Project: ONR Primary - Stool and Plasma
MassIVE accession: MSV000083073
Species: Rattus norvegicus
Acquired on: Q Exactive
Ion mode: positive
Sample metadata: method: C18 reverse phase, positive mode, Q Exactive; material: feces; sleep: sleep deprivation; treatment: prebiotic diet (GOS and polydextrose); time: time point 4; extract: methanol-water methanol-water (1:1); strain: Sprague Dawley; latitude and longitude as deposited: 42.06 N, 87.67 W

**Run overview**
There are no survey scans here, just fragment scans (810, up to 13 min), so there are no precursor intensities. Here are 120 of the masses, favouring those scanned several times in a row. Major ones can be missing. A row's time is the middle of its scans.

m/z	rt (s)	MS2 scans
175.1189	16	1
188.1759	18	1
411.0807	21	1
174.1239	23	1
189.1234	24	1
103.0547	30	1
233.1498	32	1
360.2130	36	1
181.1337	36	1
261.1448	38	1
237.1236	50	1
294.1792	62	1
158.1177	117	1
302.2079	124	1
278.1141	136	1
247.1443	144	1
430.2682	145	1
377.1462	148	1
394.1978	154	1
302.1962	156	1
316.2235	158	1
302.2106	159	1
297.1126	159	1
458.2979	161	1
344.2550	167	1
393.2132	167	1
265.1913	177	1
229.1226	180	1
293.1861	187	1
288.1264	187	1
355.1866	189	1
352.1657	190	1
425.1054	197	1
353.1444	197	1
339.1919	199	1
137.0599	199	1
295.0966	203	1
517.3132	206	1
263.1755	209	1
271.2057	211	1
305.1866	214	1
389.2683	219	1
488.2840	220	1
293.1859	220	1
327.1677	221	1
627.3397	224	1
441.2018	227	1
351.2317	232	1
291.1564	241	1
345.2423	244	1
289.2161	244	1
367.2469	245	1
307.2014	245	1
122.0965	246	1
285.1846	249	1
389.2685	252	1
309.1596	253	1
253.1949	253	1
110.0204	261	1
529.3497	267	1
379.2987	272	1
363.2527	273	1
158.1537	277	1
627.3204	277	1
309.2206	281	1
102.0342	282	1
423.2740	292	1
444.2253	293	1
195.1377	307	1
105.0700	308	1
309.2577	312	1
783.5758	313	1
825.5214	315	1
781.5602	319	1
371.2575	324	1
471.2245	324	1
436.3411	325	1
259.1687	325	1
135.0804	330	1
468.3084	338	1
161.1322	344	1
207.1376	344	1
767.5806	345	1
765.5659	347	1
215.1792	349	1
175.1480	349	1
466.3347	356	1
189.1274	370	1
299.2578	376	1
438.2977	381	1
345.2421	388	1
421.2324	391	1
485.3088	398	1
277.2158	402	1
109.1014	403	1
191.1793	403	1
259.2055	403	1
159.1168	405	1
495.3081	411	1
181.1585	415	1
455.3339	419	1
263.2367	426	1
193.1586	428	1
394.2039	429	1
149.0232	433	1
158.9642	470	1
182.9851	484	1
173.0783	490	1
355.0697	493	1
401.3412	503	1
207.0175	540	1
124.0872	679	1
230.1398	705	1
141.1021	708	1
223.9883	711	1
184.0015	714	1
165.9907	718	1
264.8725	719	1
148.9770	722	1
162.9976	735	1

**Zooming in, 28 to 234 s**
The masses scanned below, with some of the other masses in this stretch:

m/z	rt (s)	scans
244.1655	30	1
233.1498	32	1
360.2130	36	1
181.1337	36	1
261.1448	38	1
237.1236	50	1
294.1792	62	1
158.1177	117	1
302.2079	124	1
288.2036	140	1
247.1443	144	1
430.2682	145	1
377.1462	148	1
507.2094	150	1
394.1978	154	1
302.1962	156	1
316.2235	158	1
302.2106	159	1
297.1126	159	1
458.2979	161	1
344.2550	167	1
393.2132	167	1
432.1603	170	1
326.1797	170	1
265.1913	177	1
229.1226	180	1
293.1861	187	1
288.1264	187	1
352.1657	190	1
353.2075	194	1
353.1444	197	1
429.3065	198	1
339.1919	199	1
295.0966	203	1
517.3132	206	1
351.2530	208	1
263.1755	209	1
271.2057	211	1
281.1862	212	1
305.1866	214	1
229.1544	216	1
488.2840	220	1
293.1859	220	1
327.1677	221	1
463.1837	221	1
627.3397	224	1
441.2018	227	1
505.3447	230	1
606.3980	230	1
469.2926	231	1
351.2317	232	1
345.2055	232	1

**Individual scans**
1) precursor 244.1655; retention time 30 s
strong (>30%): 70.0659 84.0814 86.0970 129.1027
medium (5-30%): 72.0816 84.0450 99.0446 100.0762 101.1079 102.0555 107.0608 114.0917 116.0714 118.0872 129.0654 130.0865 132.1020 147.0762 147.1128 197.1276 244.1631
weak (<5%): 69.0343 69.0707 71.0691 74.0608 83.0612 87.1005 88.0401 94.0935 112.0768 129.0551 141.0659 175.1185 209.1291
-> Likely formula C11H21N3O3 ([M+H]+, ion C11H22N3O3+). Likely class: Carboxylic acids and derivatives.
Candidates for C11H21N3O3 [M+H]+, with the chance of each: prolyllysine, NCCCCC(NC(=O)C1CCCN1)C(=O)O: 27%; Lysylproline, NCCCCC(N)C(=O)N1CCCC1C(=O)O: 3%; something else: 70%
Assigned peaks: 69.0343 C4H5O+; 69.0707 C5H9+; 70.0659 C4H8N+; 72.0816 C4H10N+; 83.0612 C4H7N2+; 84.0450 C4H6NO+; 84.0814 C5H10N+; 86.0970 C5H12N+; 99.0446 C5H7O2+; 100.0762 C5H10NO+; 101.1079 C5H13N2+; 102.0555 C4H8NO2+; 107.0608 C6H7N2+; 112.0768 C6H10NO+; 114.0917 C6H12NO+; 116.0714 C5H10NO2+; 118.0872 C5H12NO2+; 129.0551 C6H9O3+; 129.0654 C5H9N2O2+; 129.1027 C6H13N2O+; 130.0865 C6H12NO2+; 132.1020 C6H14NO2+; 141.0659 C6H9N2O2+; 147.0762 C5H11N2O3+ (C6H11N lost); 147.1128 C6H15N2O2+ (C5H7NO lost); 209.1291 C11H17N2O2+ (H2O + NH3 lost)

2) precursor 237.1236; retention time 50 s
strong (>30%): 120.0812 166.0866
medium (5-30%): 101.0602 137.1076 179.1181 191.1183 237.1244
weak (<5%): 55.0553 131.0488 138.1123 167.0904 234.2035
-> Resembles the [M+H]+ spectrum of Glycyl-L-phenylalanine (NCC(=O)NC(Cc1ccccc1)C(=O)O, m/z 223.1077); the precursor differs by +CH2. Ion C12H17N2O3+, neutral C12H16N2O3. Likely change: one more CH2 (methylated form or homolog). The link is tentative.
Assigned peaks: 55.0553 C4H7+; 101.0602 C5H9O2+; 120.0812 C8H10N+; 131.0488 C9H7O+; 166.0866 C9H12NO2+ (C3H5NO lost); 191.1183 C11H15N2O+ (CH2O2 lost); 237.1244 precursor

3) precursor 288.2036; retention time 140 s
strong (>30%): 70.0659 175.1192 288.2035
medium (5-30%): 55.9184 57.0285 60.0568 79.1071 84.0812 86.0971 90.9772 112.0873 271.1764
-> Likely formula C12H25N5O3 ([M+H]+, ion C12H26N5O3+). Likely class: Carboxylic acids and derivatives.
Candidates for C12H25N5O3 [M+H]+, with the chance of each: Arginylleucine, CC(C)CC(NC(=O)C(N)CCCNC(=N)N)C(=O)O: 23%; CCC(C)C(NC(=O)C(N)CCCN=C(N)N)C(=O)O: 3%; something else: 74%
Assigned peaks: 70.0659 C4H8N+; 84.0812 C5H10N+; 86.0971 C5H12N+; 112.0873 C5H10N3+; 175.1192 C6H15N4O2+; 271.1764 C12H23N4O3+ (NH3 lost); 288.2035 precursor

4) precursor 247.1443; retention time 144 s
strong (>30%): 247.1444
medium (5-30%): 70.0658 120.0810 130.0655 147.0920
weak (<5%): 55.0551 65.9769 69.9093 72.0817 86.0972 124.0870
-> Tentative composition C14H19N2O2+.
Assigned peaks: 55.0551 C4H7+; 70.0658 C4H8N+; 72.0817 C4H10N+; 86.0972 C5H12N+; 120.0810 C8H10N+; 130.0655 C9H8N+; 147.0920 C9H11N2+; 247.1444 precursor

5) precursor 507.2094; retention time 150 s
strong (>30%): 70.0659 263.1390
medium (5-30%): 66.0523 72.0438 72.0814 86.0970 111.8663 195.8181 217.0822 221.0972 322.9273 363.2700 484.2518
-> Likely formula C23H30N4O9 ([M+H]+, ion C23H31N4O9+). Likely class: Polypeptides.
Candidates for C23H30N4O9 [M+H]+, with the chance of each: NC(CC(=O)O)C(=O)NC(CCC(=O)O)C(=O)N1CCCC1C(=O)NC(Cc1ccccc1)C(=O)O (in silico): 19%; NC(CCC(=O)O)C(=O)NC(CC(=O)O)C(=O)N1CCCC1C(=O)NC(Cc1ccccc1)C(=O)O (in silico): 3%; something else: 78%
Assigned peaks: 70.0659 C4H8N+; 72.0438 C3H6NO+; 72.0814 C4H10N+; 86.0970 C5H12N+; 217.0822 C8H13N2O5+; 221.0972 C16H13O+; 263.1390 C14H19N2O3+

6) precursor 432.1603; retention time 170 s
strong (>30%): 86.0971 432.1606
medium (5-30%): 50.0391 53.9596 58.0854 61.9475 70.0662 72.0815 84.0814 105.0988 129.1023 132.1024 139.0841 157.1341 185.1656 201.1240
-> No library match. Candidate ion formulas, none certain: C17H26N3O10+ 0.23. Small ions: 157.1341 C8H17N2O+, 132.1024 C6H14NO2+, 86.0971 C5H12N+, 84.0814 C5H10N+, 72.0815 C4H10N+. Commonly read as 86.0971 (leucine or isoleucine immonium), though other structures fit.

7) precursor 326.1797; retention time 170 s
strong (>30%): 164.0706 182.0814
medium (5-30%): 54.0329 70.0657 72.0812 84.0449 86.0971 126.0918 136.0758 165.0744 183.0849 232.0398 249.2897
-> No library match. Candidate ion formulas, none certain: C17H28NO3S+ 0.31; C13H28NO8+ 0.09. Small ions: 126.0918 C7H12NO+, 86.0971 C5H12N+, 84.0449 C4H6NO+, 72.0812 C4H10N+, 70.0657 C4H8N+.

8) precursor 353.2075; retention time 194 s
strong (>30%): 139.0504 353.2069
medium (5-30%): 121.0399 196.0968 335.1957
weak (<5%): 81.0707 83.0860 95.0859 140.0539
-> Best formula C18H28N2O5 as [M+H]+; not identified further.
Assigned peaks: 121.0399 C6H5N2O+; 139.0504 C6H7N2O2+; 196.0968 C10H14NO3+; 335.1957 C18H27N2O4+ (H2O lost); 353.2069 precursor

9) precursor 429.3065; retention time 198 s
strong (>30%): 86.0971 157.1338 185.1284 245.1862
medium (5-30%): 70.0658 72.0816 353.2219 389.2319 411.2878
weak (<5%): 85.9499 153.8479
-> Likely formula C21H40N4O5 ([M+H]+, ion C21H41N4O5+). Likely class: Polypeptides.
Assigned peaks: 70.0658 C4H8N+; 72.0816 C4H10N+; 86.0971 C5H12N+; 157.1338 C8H17N2O+; 185.1284 C9H17N2O2+; 245.1862 C12H25N2O3+

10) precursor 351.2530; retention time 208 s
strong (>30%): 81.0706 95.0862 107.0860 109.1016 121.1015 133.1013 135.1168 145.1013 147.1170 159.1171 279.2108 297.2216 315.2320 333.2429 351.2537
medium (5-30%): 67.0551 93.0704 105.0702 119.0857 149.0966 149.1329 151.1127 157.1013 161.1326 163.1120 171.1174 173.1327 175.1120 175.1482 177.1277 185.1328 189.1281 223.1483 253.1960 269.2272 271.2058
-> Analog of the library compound (CC(CCC(=O)O)C1CCC2C3C(=O)C(O)C4CC(O)CCC4(C)C3CCC12C); mass difference -56.0262, -C3H4O. Likely C21H34O4, observed as [M+H]+. The link is tentative.
Assigned peaks: 67.0551 C5H7+; 81.0706 C6H9+; 93.0704 C7H9+; 95.0862 C7H11+; 105.0702 C8H9+; 107.0860 C8H11+; 109.1016 C8H13+; 119.0857 C9H11+; 121.1015 C9H13+; 133.1013 C10H13+; 135.1168 C10H15+; 145.1013 C11H13+; 147.1170 C11H15+; 149.1329 C11H17+; 157.1013 C12H13+; 159.1171 C12H15+; 161.1326 C12H17+; 163.1120 C11H15O+; 171.1174 C13H15+; 173.1327 C13H17+; 175.1120 C12H15O+; 177.1277 C12H17O+; 185.1328 C14H17+; 269.2272 C20H29+; 279.2108 C21H27+; 297.2216 C21H29O+ (3 H2O lost); 315.2320 C21H31O2+ (2 H2O lost); 333.2429 C21H33O3+ (H2O lost); 351.2537 precursor

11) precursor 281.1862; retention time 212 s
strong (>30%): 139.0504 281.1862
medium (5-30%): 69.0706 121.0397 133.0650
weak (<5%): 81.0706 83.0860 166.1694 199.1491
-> Tentative composition C15H25N2O3+.
Assigned peaks: 69.0706 C5H9+; 81.0706 C6H9+; 83.0860 C6H11+; 121.0397 C6H5N2O+; 133.0650 C9H9O+; 139.0504 C6H7N2O2+; 281.1862 precursor

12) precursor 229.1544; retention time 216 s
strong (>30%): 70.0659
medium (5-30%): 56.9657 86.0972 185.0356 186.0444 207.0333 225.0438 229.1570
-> Likely formula C11H20N2O3 ([M+H]+, ion C11H21N2O3+). Likely class: Carboxylic acids and derivatives.
Candidates for C11H20N2O3 [M+H]+, with the chance of each: Pro-ile, CCC(C)C(NC(=O)C1CCCN1)C(=O)O: 17%; something else: 83%
Assigned peaks: 70.0659 C4H8N+; 86.0972 C5H12N+; 229.1570 precursor

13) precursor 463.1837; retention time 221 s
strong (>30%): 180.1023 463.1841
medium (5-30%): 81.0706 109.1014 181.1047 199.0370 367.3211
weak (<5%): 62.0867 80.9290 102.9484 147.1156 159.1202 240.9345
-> [M+Na]+ of C24H28N2O6; best candidate, uncertain: Diferuloyl putrescine, COc1cc(C=CC(=O)NCCCCNC(=O)C=Cc2ccc(O)c(OC)c2)ccc1O. This scan alone may not settle the call.
Candidates for C24H28N2O6 [M+Na]+, with the chance of each: Diferuloyl putrescine, COc1cc(C=CC(=O)NCCCCNC(=O)C=Cc2ccc(O)c(OC)c2)ccc1O: 62%; COc1ccc(C=CC(=O)NCCCCNC(=O)C=Cc2ccc(OC)c(O)c2)cc1O: 4%; something else: 34%
Assigned peaks: 81.0706 C6H9+; 109.1014 C8H13+; 180.1023 C10H14NO2+; 199.0370 C10H8NaO3+; 463.1841 precursor

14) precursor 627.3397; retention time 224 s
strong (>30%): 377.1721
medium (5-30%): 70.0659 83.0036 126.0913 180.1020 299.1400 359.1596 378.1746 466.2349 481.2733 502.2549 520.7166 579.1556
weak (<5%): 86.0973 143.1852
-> Tentative composition C33H47N4O8+.
Assigned peaks: 70.0659 C4H8N+; 86.0973 C5H12N+; 126.0913 C7H12NO+; 180.1020 C10H14NO2+; 299.1400 C17H19N2O3+; 359.1596 C19H23N2O5+; 377.1721 C19H25N2O6+; 466.2349 C26H32N3O5+; 502.2549 C26H36N3O7+

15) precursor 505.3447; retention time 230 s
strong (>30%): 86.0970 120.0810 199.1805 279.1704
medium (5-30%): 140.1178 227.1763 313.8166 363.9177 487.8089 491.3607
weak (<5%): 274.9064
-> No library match. Candidate ion formulas, none certain: C29H49N2O3S+ 0.09. Small ions: 140.1178 C7H14N3+, 120.0810 C8H10N+, 86.0970 C5H12N+. Commonly read as 120.0810 (phenylalanine immonium), 86.0970 (leucine or isoleucine immonium), though other structures fit.

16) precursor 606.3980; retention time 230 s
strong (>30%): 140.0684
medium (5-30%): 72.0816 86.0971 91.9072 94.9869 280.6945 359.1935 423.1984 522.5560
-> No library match. Candidate ion formulas, none certain: C32H57NNaO8+ 0.08. Small ions: 86.0971 C5H12N+, 72.0816 C4H10N+. Commonly read as 86.0971 (leucine or isoleucine immonium), though other structures fit.

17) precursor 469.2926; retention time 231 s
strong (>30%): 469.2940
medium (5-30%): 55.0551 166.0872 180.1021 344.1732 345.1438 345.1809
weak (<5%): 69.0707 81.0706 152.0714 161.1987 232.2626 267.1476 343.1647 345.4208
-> Composition C27H42NaO5+; not identified further. Another ion of the same compound would help confirm this.

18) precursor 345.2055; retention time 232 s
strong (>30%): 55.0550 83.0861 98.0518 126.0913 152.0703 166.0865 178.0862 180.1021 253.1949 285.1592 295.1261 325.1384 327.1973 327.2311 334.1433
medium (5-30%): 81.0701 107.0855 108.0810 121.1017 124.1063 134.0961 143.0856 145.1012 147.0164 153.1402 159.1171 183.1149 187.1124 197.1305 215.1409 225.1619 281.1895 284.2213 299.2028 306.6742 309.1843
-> Composition C21H29O4+; not identified further. This scan alone may not settle the call.

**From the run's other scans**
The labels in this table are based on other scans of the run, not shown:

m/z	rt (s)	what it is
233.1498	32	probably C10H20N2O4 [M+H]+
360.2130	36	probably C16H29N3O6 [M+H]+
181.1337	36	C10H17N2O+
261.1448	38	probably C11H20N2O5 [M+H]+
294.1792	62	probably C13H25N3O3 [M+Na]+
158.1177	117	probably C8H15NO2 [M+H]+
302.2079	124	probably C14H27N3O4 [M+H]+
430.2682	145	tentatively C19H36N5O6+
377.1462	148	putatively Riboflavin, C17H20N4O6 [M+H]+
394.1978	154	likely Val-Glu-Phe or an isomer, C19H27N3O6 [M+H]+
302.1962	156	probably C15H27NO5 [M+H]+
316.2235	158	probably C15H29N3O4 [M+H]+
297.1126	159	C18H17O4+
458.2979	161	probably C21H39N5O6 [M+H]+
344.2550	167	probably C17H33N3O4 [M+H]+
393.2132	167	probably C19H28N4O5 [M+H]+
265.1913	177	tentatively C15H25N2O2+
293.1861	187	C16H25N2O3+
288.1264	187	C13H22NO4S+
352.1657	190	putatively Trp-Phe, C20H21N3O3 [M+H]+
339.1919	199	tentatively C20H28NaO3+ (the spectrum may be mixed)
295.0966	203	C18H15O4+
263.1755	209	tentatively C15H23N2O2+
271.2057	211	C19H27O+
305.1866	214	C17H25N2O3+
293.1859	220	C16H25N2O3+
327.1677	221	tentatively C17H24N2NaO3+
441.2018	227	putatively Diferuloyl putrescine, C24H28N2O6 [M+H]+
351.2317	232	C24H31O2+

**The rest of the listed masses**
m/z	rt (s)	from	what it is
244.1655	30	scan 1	probably C11H21N3O3 [M+H]+
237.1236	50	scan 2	probably C12H16N2O3 [M+H]+
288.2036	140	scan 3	probably C12H25N5O3 [M+H]+
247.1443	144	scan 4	tentatively C14H19N2O2+
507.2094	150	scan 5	probably C23H30N4O9 [M+H]+
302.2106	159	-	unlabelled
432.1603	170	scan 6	unlabelled
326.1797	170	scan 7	unlabelled
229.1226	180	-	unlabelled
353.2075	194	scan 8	probably C18H28N2O5 [M+H]+
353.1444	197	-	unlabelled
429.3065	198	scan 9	probably C21H40N4O5 [M+H]+
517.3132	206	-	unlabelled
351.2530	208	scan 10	probably C21H34O4 [M+H]+
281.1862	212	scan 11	tentatively C15H25N2O3+
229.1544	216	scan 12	probably C11H20N2O3 [M+H]+
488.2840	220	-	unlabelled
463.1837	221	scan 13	tentatively Diferuloyl putrescine, C24H28N2O6 [M+Na]+
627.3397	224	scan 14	tentatively C33H47N4O8+
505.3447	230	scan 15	unlabelled
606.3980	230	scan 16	unlabelled
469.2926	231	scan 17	probably C27H42NaO5+
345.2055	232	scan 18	probably C21H29O4+